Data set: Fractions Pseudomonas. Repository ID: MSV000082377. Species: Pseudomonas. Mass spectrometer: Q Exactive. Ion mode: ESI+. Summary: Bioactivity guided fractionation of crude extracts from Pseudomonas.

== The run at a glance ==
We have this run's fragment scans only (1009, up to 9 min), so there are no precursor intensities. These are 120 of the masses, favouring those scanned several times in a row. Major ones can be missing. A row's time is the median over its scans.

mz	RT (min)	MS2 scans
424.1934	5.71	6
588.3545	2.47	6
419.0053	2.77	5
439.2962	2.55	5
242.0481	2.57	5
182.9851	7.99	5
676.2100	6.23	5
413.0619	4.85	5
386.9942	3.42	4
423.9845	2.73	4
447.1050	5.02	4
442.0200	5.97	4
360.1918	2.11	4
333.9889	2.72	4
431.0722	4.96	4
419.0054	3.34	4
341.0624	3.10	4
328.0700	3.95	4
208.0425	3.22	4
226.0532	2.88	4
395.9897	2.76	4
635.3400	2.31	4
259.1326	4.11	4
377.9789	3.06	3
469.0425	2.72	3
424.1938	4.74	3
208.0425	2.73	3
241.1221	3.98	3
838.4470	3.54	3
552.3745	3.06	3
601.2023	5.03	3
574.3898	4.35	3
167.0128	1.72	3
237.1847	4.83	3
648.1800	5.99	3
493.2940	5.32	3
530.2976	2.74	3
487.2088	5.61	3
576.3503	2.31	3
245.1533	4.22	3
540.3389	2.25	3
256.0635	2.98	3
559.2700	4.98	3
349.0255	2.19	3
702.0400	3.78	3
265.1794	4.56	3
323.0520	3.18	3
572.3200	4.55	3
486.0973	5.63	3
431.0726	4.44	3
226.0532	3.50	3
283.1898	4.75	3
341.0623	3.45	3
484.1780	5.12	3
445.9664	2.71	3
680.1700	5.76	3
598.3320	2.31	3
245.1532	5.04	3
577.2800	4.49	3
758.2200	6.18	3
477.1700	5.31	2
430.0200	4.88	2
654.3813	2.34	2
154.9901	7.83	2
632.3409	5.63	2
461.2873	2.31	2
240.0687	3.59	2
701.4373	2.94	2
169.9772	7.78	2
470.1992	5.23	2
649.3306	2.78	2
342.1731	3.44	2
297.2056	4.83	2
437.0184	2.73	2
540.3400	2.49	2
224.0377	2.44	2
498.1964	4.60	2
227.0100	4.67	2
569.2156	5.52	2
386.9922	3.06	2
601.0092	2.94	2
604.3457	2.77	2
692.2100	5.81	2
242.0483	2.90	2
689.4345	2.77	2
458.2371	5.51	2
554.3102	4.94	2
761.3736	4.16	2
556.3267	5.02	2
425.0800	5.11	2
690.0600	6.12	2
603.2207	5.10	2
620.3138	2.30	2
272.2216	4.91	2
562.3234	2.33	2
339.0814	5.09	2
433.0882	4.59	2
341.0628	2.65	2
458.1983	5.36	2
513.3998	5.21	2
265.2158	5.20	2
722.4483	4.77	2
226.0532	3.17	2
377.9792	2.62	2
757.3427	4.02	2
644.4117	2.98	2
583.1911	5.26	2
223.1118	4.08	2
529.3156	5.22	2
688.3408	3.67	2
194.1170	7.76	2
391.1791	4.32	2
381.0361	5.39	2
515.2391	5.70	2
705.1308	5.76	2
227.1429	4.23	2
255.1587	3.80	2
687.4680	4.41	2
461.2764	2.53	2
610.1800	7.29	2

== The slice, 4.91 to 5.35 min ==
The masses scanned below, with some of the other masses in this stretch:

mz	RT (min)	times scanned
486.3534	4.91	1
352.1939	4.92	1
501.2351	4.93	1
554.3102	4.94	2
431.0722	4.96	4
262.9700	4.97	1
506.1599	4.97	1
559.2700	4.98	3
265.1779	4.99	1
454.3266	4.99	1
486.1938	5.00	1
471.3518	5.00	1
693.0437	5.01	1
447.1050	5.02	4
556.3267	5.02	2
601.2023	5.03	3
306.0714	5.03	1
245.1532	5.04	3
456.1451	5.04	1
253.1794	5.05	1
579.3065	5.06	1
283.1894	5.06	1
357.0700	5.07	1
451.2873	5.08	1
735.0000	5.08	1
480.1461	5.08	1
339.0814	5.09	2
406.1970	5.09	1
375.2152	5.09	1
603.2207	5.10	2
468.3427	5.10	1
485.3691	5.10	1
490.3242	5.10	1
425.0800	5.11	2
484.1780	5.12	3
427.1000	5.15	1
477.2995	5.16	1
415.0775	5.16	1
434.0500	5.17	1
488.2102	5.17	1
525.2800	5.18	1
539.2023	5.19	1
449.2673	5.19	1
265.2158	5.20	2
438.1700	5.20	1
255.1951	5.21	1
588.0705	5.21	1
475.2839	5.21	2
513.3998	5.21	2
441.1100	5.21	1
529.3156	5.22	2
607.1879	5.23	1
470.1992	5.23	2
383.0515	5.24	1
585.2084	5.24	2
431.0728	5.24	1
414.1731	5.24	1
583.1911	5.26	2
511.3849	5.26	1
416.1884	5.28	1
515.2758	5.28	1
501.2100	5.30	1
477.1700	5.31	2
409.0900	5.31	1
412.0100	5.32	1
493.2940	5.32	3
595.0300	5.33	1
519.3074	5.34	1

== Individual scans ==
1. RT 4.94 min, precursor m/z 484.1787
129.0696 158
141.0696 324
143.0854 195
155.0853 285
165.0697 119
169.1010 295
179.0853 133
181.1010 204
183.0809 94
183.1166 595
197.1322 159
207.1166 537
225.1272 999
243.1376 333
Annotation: Best ion formula, uncertain: C26H30NO6S+. Estimated probability 0.84.
Peak formulas, by exact mass: 129.0696 C10H9+; 141.0696 C11H9+; 143.0854 C11H11+; 155.0853 C12H11+; 165.0697 C13H9+; 169.1010 C13H13+; 179.0853 C14H11+; 181.1010 C14H13+; 183.0809 C13H11O+; 183.1166 C14H15+; 197.1322 C15H17+; 207.1166 C16H15+; 225.1272 C16H17O+; 243.1376 C16H19O2+

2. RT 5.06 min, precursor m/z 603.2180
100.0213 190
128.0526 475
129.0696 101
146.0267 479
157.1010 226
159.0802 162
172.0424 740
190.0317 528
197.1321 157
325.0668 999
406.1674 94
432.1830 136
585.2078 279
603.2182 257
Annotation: Precursor loses H2O to 585.2078. Small ions: 157.1010 C12H13+, 129.0696 C10H9+.

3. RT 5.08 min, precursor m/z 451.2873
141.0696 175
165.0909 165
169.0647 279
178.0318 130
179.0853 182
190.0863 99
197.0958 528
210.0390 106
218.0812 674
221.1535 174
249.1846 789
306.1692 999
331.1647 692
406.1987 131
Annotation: Small ions: 141.0696 C11H9+.

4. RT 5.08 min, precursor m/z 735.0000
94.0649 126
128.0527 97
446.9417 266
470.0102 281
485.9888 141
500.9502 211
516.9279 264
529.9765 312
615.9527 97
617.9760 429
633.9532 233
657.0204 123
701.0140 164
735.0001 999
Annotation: Precursor loses H2S to 701.0140. Small ions: 94.0649 C6H8N+.

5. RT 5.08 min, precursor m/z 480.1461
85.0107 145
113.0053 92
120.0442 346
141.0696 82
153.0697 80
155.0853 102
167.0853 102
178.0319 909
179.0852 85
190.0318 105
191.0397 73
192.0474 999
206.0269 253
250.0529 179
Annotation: Small ions: 155.0853 C12H11+, 141.0696 C11H9+. Candidate ion formulas, none certain: C26H26NO6S+ 0.14.

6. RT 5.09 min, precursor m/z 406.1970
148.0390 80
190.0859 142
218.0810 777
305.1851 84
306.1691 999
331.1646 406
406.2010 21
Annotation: Best ion formula, uncertain: C20H28N3O6+. Estimated probability 0.81. Likely class: Carboxylic acids and derivatives.
Peak formulas, by exact mass: 148.0390 C8H6NO2+; 190.0859 C11H12NO2+; 218.0810 C12H12NO3+; 305.1851 C17H25N2O3+; 306.1691 C17H24NO4+; 331.1646 C18H23N2O4+ (C2H5NO2 lost); 406.2010 precursor

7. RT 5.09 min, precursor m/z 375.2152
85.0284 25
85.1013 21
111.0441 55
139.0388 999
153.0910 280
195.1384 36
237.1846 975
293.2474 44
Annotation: Small ions: 111.0441 C6H7O2+. Candidate ion formulas, none certain: C22H31O5+ 0.31.

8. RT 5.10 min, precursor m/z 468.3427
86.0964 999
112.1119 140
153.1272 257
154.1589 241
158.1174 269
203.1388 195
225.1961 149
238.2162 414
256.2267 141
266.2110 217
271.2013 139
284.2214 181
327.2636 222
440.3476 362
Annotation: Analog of Xefoampeptide B (CCCCCCCC1CC(=O)NC(CC(C)C)C(=O)NC(CC(C)C)C(=O)NC(C(C)C)C(=O)O1); mass difference -28.0313, -C2H4. That gives C25H45N3O5 ([M+H]+). The link is tentative.
Peak formulas, by exact mass: 112.1119 C7H14N+; 153.1272 C10H17O+; 154.1589 C10H20N+; 158.1174 C8H16NO2+; 203.1388 C9H19N2O3+; 225.1961 C13H25N2O+; 238.2162 C15H28NO+; 256.2267 C15H30NO2+; 266.2110 C16H28NO2+; 271.2013 C14H27N2O3+; 284.2214 C16H30NO3+; 327.2636 C18H35N2O3+; 440.3476 C24H46N3O4+ (CO lost)

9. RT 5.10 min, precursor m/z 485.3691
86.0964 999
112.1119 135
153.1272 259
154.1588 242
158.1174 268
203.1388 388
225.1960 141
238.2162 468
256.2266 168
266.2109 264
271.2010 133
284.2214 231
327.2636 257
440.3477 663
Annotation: Comes out with scan 8, and together they fit one molecule, C25H45N3O5, as [M+H]+ there and [M+NH4]+ here. That would make the ion C25H49N4O5+.
Chance of each structure for C25H45N3O5 [M+NH4]+: CCCCCCCC1CC(=O)NC(CC(C)C)C(=O)NC(CC(C)C)C(=O)NC(C)C(=O)O1 (in silico) 0.13; CCCCCCCC1CC(=O)NC(CC(C)C)C(=O)NC(C)C(=O)NC(CC(C)C)C(=O)O1 (in silico) 0.06; not listed 0.81
Peak formulas, by exact mass: 86.0964 C5H12N+; 112.1119 C7H14N+; 153.1272 C10H17O+; 154.1588 C10H20N+; 158.1174 C8H16NO2+; 203.1388 C9H19N2O3+; 225.1960 C13H25N2O+; 238.2162 C15H28NO+; 256.2266 C15H30NO2+; 266.2109 C16H28NO2+; 271.2010 C14H27N2O3+; 284.2214 C16H30NO3+; 327.2636 C18H35N2O3+; 440.3477 C24H46N3O4+ (CH3NO lost)

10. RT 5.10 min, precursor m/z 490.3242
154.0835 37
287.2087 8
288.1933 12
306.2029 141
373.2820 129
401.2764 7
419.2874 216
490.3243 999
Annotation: Elutes with scan 8, and together they fit one molecule, C25H45N3O5, as [M+H]+ there and [M+Na]+ here. So this ion is probably C25H45N3NaO5+.
Peak formulas, by exact mass: 154.0835 C6H13NNaO2+; 288.1933 C16H27NNaO2+; 373.2820 C21H38N2NaO2+; 419.2874 C22H40N2NaO4+ (C3H5NO lost); 490.3243 precursor

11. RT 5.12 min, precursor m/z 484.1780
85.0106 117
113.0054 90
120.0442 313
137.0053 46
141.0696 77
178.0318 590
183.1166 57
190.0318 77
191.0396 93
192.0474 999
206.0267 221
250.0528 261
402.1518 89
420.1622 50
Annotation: Best ion formula, uncertain: C26H30NO6S+. Estimated probability 0.56.
Peak formulas, by exact mass: 85.0106 C4H5S+; 113.0054 C5H5OS+; 120.0442 C7H6NO+; 137.0053 C7H5OS+; 141.0696 C11H9+; 178.0318 C9H8NOS+; 183.1166 C14H15+; 190.0318 C10H8NOS+; 192.0474 C10H10NOS+; 206.0267 C10H8NO2S+; 250.0528 C12H12NO3S+; 402.1518 C25H24NO2S+; 420.1622 C25H26NO3S+ (CH2O2 + H2O lost)

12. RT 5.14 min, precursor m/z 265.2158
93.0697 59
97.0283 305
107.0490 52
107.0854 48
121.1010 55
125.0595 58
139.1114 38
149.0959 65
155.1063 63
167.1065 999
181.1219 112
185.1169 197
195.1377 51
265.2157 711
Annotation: The ion is C17H29O2+. Estimated probability 0.98.
Peak formulas, by exact mass: 93.0697 C7H9+; 97.0283 C5H5O2+; 107.0490 C7H7O+; 107.0854 C8H11+; 121.1010 C9H13+; 125.0595 C7H9O2+; 149.0959 C10H13O+; 155.1063 C9H15O2+; 167.1065 C10H15O2+ (C7H14 lost); 181.1219 C11H17O2+ (C6H12 lost); 195.1377 C12H19O2+ (C5H10 lost); 265.2157 precursor

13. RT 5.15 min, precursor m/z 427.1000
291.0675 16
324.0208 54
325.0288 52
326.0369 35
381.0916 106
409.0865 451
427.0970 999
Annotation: Candidate ion formulas, none certain: C17H19N2O11+ 0.51. Top candidate: [M+H]+ of C17H18N2O11. Assuming C17H19N2O11+: peaks explained: 409.0865 C17H17N2O10+, 381.0916 C16H17N2O9+, 325.0288 C12H9N2O9+.

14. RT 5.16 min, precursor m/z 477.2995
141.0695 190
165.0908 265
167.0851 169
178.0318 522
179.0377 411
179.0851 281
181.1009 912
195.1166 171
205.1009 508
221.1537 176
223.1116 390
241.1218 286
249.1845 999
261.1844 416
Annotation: Best ion formula, uncertain: C31H41O4+. This scan alone may not settle the call. Estimated probability 0.76.
Peak formulas, by exact mass: 141.0695 C11H9+; 165.0908 C10H13O2+; 167.0851 C13H11+; 179.0851 C14H11+; 181.1009 C14H13+; 195.1166 C15H15+; 205.1009 C16H13+; 221.1537 C14H21O2+; 223.1116 C16H15O+; 241.1218 C16H17O2+; 249.1845 C16H25O2+; 261.1844 C17H25O2+

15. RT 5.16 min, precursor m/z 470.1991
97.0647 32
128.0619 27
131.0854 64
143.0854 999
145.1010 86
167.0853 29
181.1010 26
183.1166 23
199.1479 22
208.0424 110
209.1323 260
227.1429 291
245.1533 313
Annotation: The ion is C26H32NO5S+. This ion alone may not settle the call. Estimated probability 0.93.
Peak formulas, by exact mass: 131.0854 C10H11+; 143.0854 C11H11+; 145.1010 C11H13+; 208.0424 C10H10NO2S+; 209.1323 C16H17+; 227.1429 C16H19O+; 245.1533 C16H21O2+

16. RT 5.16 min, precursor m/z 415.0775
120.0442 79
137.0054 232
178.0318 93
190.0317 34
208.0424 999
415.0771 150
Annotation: Best ion formula, uncertain: C20H19N2O4S2+. Estimated probability 0.77.
Peak formulas, by exact mass: 120.0442 C7H6NO+; 137.0054 C7H5OS+; 178.0318 C9H8NOS+; 208.0424 C10H10NO2S+; 415.0771 precursor

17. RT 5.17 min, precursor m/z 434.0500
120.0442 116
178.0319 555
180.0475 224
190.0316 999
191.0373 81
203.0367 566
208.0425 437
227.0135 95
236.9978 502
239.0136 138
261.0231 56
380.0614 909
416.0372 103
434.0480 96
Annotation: No annotation.

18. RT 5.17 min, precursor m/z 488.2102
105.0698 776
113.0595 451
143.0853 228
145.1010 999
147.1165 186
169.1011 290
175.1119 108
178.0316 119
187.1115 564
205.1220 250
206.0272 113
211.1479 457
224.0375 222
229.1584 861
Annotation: The ion is C26H34NO6S+. Estimated probability 0.95.
Peak formulas, by exact mass: 105.0698 C8H9+; 113.0595 C6H9O2+; 143.0853 C11H11+; 145.1010 C11H13+; 147.1165 C11H15+; 169.1011 C13H13+; 175.1119 C12H15O+; 178.0316 C9H8NOS+; 187.1115 C13H15O+; 205.1220 C13H17O2+; 206.0272 C10H8NO2S+; 211.1479 C16H19+; 224.0375 C10H10NO3S+; 229.1584 C16H21O+

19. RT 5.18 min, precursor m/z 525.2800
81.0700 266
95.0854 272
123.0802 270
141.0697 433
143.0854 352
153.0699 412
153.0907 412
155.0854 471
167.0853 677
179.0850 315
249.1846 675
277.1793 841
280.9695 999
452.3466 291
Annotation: Small ions: 155.0854 C12H11+, 143.0854 C11H11+, 141.0697 C11H9+, 95.0854 C7H11+, 81.0700 C6H9+.

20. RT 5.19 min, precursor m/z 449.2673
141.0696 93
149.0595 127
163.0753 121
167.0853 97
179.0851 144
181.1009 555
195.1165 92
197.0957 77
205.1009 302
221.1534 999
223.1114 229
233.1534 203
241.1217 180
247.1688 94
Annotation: Candidate ion formulas, none certain: C29H37O4+ 0.88. Top candidate: [M+H]+ of C29H36O4. Assuming C29H37O4+: fragment formulas: 247.1688 C16H23O2+, 241.1217 C16H17O2+, 233.1534 C15H21O2+, 223.1114 C16H15O+, 221.1534 C14H21O2+, 205.1009 C16H13+, 197.0957 C14H13O+, 195.1165 C15H15+, 181.1009 C14H13+, 179.0851 C14H11+, 167.0853 C13H11+, 163.0753 C10H11O2+, 149.0595 C9H9O2+, 141.0696 C11H9+.

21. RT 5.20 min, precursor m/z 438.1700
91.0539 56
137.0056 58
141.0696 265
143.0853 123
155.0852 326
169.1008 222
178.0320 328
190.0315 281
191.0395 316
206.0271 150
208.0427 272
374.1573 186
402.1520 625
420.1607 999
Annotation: Precursor loses H2O to 420.1607. Small ions: 169.1008 C13H13+, 155.0852 C12H11+, 143.0853 C11H11+, 141.0696 C11H9+, 91.0539 C7H7+.

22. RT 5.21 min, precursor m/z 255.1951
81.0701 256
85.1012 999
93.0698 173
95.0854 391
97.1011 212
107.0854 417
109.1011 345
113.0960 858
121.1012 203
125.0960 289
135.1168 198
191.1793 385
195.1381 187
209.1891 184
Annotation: The ion is C15H27O3+. Estimated probability 0.99.
Peak formulas, by exact mass: 81.0701 C6H9+; 85.1012 C6H13+; 93.0698 C7H9+; 95.0854 C7H11+; 97.1011 C7H13+; 107.0854 C8H11+; 109.1011 C8H13+; 113.0960 C7H13O+; 121.1012 C9H13+; 125.0960 C8H13O+; 135.1168 C10H15+; 191.1793 C14H23+ (CH2O2 + H2O lost); 195.1381 C12H19O2+ (C3H8O lost); 209.1891 C14H25O+ (CH2O2 lost)

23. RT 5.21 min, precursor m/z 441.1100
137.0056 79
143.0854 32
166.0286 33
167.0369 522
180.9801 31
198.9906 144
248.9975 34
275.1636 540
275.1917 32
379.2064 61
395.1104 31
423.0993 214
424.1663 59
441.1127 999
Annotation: Precursor loses H2O to 423.0993. Small ions: 143.0854 C11H11+.

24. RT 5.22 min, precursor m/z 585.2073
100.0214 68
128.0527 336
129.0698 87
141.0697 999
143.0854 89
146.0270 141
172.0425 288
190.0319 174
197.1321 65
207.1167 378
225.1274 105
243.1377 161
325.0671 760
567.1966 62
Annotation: Small ions: 143.0854 C11H11+, 141.0697 C11H9+, 129.0698 C10H9+.

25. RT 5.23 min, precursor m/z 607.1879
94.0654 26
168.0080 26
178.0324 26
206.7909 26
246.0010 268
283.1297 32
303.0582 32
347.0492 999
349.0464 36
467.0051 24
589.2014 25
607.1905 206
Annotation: Candidate ion formulas, none certain: C26H31N4O13+ 0.10.

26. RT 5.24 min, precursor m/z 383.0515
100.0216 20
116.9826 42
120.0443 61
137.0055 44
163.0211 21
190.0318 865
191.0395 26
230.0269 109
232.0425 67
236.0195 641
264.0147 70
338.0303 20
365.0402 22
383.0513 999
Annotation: Likely formula C19H14N2O3S2 ([M+H]+, ion C19H15N2O3S2+). Estimated probability 0.87.
Chance of each structure for C19H14N2O3S2 [M+H]+: O=C1N=C(c2ccccc2O)SC1Cc1csc(-c2ccccc2O)n1 (in silico) 0.08; O=C1N=C(c2ccc(O)cc2)SC1Cc1csc(-c2ccc(O)cc2)n1 (in silico) 0.03; not listed 0.89
Peak formulas, by exact mass: 116.9826 C4H5S2+; 120.0443 C7H6NO+; 137.0055 C7H5OS+; 190.0318 C10H8NOS+; 230.0269 C12H8NO2S+; 232.0425 C12H10NO2S+; 236.0195 C11H10NOS2+; 264.0147 C12H10NO2S2+; 383.0513 precursor

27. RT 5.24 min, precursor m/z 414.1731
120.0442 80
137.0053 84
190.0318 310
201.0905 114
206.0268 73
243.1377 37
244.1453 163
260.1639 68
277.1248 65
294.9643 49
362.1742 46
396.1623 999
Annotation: Likely formula C23H27NO4S ([M+H]+, ion C23H28NO4S+). Estimated probability 0.99. Likely class: Benzene and substituted derivatives.
Peak formulas, by exact mass: 120.0442 C7H6NO+; 137.0053 C7H5OS+; 190.0318 C10H8NOS+; 201.0905 C13H13O2+; 206.0268 C10H8NO2S+; 244.1453 C16H20O2+•; 260.1639 C16H22NO2+; 277.1248 C16H21O2S+; 362.1742 C23H24NO3+; 396.1623 C23H26NO3S+ (H2O lost)

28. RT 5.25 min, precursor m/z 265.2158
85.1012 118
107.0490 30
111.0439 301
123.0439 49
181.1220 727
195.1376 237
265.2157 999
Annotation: The ion is C17H29O2+. Estimated probability 1.00. Likely class: Phenols.
Peak formulas, by exact mass: 85.1012 C6H13+; 107.0490 C7H7O+; 111.0439 C6H7O2+; 123.0439 C7H7O2+; 181.1220 C11H17O2+ (C6H12 lost); 195.1376 C12H19O2+ (C5H10 lost); 265.2157 precursor

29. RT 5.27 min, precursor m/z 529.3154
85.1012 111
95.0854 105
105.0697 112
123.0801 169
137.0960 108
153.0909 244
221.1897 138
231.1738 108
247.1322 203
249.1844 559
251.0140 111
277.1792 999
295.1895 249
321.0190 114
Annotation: Best ion formula, uncertain: C31H45O7+. Estimated probability 0.54.
Peak formulas, by exact mass: 85.1012 C6H13+; 95.0854 C7H11+; 105.0697 C8H9+; 123.0801 C8H11O+; 137.0960 C9H13O+; 153.0909 C9H13O2+; 221.1897 C15H25O+; 231.1738 C16H23O+; 247.1322 C15H19O3+; 249.1844 C16H25O2+; 277.1792 C17H25O3+; 295.1895 C17H27O4+

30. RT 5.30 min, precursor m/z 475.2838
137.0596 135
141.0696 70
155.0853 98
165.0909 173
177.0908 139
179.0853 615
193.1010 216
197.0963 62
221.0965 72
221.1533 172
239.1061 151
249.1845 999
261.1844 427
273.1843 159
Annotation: Best ion formula, uncertain: C31H39O4+. This ion alone may not settle the call. Estimated probability 0.55.
Peak formulas, by exact mass: 137.0596 C8H9O2+; 141.0696 C11H9+; 155.0853 C12H11+; 165.0909 C10H13O2+; 177.0908 C11H13O2+; 179.0853 C14H11+; 193.1010 C15H13+; 197.0963 C14H13O+; 221.0965 C16H13O+; 221.1533 C14H21O2+; 239.1061 C16H15O2+; 249.1845 C16H25O2+; 261.1844 C17H25O2+; 273.1843 C18H25O2+

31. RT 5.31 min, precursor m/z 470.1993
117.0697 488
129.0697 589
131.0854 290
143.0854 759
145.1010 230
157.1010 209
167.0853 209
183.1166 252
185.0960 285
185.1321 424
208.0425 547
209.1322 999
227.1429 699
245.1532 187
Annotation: Best ion formula, uncertain: C26H32NO5S+. This ion alone may not settle the call. Estimated probability 0.64.
Peak formulas, by exact mass: 117.0697 C9H9+; 129.0697 C10H9+; 131.0854 C10H11+; 143.0854 C11H11+; 145.1010 C11H13+; 157.1010 C12H13+; 167.0853 C13H11+; 183.1166 C14H15+; 185.0960 C13H13O+; 185.1321 C14H17+; 208.0425 C10H10NO2S+; 209.1322 C16H17+; 227.1429 C16H19O+; 245.1532 C16H21O2+

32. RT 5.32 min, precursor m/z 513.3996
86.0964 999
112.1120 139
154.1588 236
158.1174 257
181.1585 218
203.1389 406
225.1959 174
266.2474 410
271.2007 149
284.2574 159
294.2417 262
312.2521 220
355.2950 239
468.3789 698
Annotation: Likely formula C27H49N3O5 ([M+NH4]+, ion C27H53N4O5+). Estimated probability 0.99.
Peak formulas, by exact mass: 86.0964 C5H12N+; 112.1120 C7H14N+; 154.1588 C10H20N+; 158.1174 C8H16NO2+; 181.1585 C12H21O+; 203.1389 C9H19N2O3+; 225.1959 C13H25N2O+; 266.2474 C17H32NO+; 271.2007 C14H27N2O3+; 284.2574 C17H34NO2+; 294.2417 C18H32NO2+; 312.2521 C18H34NO3+; 355.2950 C20H39N2O3+; 468.3789 C26H50N3O4+ (CH3NO lost)

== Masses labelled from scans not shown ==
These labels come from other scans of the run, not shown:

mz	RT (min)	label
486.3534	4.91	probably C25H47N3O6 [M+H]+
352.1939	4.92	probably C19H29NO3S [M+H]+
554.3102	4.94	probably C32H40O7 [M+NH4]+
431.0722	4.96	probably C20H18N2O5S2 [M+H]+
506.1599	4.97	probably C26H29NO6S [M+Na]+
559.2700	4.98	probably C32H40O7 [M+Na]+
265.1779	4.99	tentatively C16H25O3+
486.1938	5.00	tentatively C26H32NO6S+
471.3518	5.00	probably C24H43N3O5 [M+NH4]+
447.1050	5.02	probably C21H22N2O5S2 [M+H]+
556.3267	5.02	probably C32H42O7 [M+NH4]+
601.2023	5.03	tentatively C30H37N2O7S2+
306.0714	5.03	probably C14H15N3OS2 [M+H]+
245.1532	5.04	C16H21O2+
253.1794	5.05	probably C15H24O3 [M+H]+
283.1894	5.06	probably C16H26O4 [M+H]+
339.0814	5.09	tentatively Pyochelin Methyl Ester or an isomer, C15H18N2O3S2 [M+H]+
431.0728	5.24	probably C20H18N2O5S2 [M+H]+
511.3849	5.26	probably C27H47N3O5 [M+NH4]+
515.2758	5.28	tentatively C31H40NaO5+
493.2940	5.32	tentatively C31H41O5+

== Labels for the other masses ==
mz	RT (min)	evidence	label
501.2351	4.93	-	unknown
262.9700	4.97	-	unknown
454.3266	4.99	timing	probably [M+H]+ of the molecule that gives 471.3518 (C24H43N3O5)
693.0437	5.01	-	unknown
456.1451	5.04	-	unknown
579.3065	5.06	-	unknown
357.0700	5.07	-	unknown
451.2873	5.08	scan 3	unknown
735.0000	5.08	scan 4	unknown
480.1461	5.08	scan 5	unknown
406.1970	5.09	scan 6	tentatively C20H28N3O6+
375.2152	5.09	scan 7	unknown
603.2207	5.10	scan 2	unknown
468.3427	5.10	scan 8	probably C25H45N3O5 [M+H]+
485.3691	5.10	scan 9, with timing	probably [M+NH4]+ of the molecule that gives 468.3427 (C25H45N3O5)
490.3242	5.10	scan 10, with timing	probably [M+Na]+ of the molecule that gives 468.3427 (C25H45N3O5)
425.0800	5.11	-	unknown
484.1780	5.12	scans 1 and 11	tentatively C26H30NO6S+
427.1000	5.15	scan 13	unknown
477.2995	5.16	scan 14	tentatively C31H41O4+
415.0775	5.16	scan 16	tentatively C20H19N2O4S2+
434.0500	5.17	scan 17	unknown
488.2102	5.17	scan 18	C26H34NO6S+
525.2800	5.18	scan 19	unknown
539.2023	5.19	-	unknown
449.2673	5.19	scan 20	unknown
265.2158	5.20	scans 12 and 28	C17H29O2+
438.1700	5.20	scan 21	unknown
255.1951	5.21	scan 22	C15H27O3+
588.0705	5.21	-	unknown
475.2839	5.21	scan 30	tentatively C31H39O4+
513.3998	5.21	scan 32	probably C27H49N3O5 [M+NH4]+
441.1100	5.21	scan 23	unknown
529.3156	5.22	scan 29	tentatively C31H45O7+
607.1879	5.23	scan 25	unknown
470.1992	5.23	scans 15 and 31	probably C26H32NO5S+
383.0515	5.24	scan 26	probably C19H14N2O3S2 [M+H]+
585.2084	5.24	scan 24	unknown
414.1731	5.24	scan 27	probably C23H27NO4S [M+H]+
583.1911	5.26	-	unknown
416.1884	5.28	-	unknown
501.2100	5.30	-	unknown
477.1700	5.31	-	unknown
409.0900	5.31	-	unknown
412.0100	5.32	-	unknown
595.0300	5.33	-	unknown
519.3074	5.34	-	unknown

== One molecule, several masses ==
- At 5.00 min, 2 masses probably come from one molecule, C24H43N3O5: 471.3518 [M+NH4]+ and 454.3266 [M+H]+.
- At 5.10 min, 3 masses probably come from one molecule, C25H45N3O5: 468.3427 [M+H]+, 490.3242 [M+Na]+ and 485.3691 [M+NH4]+.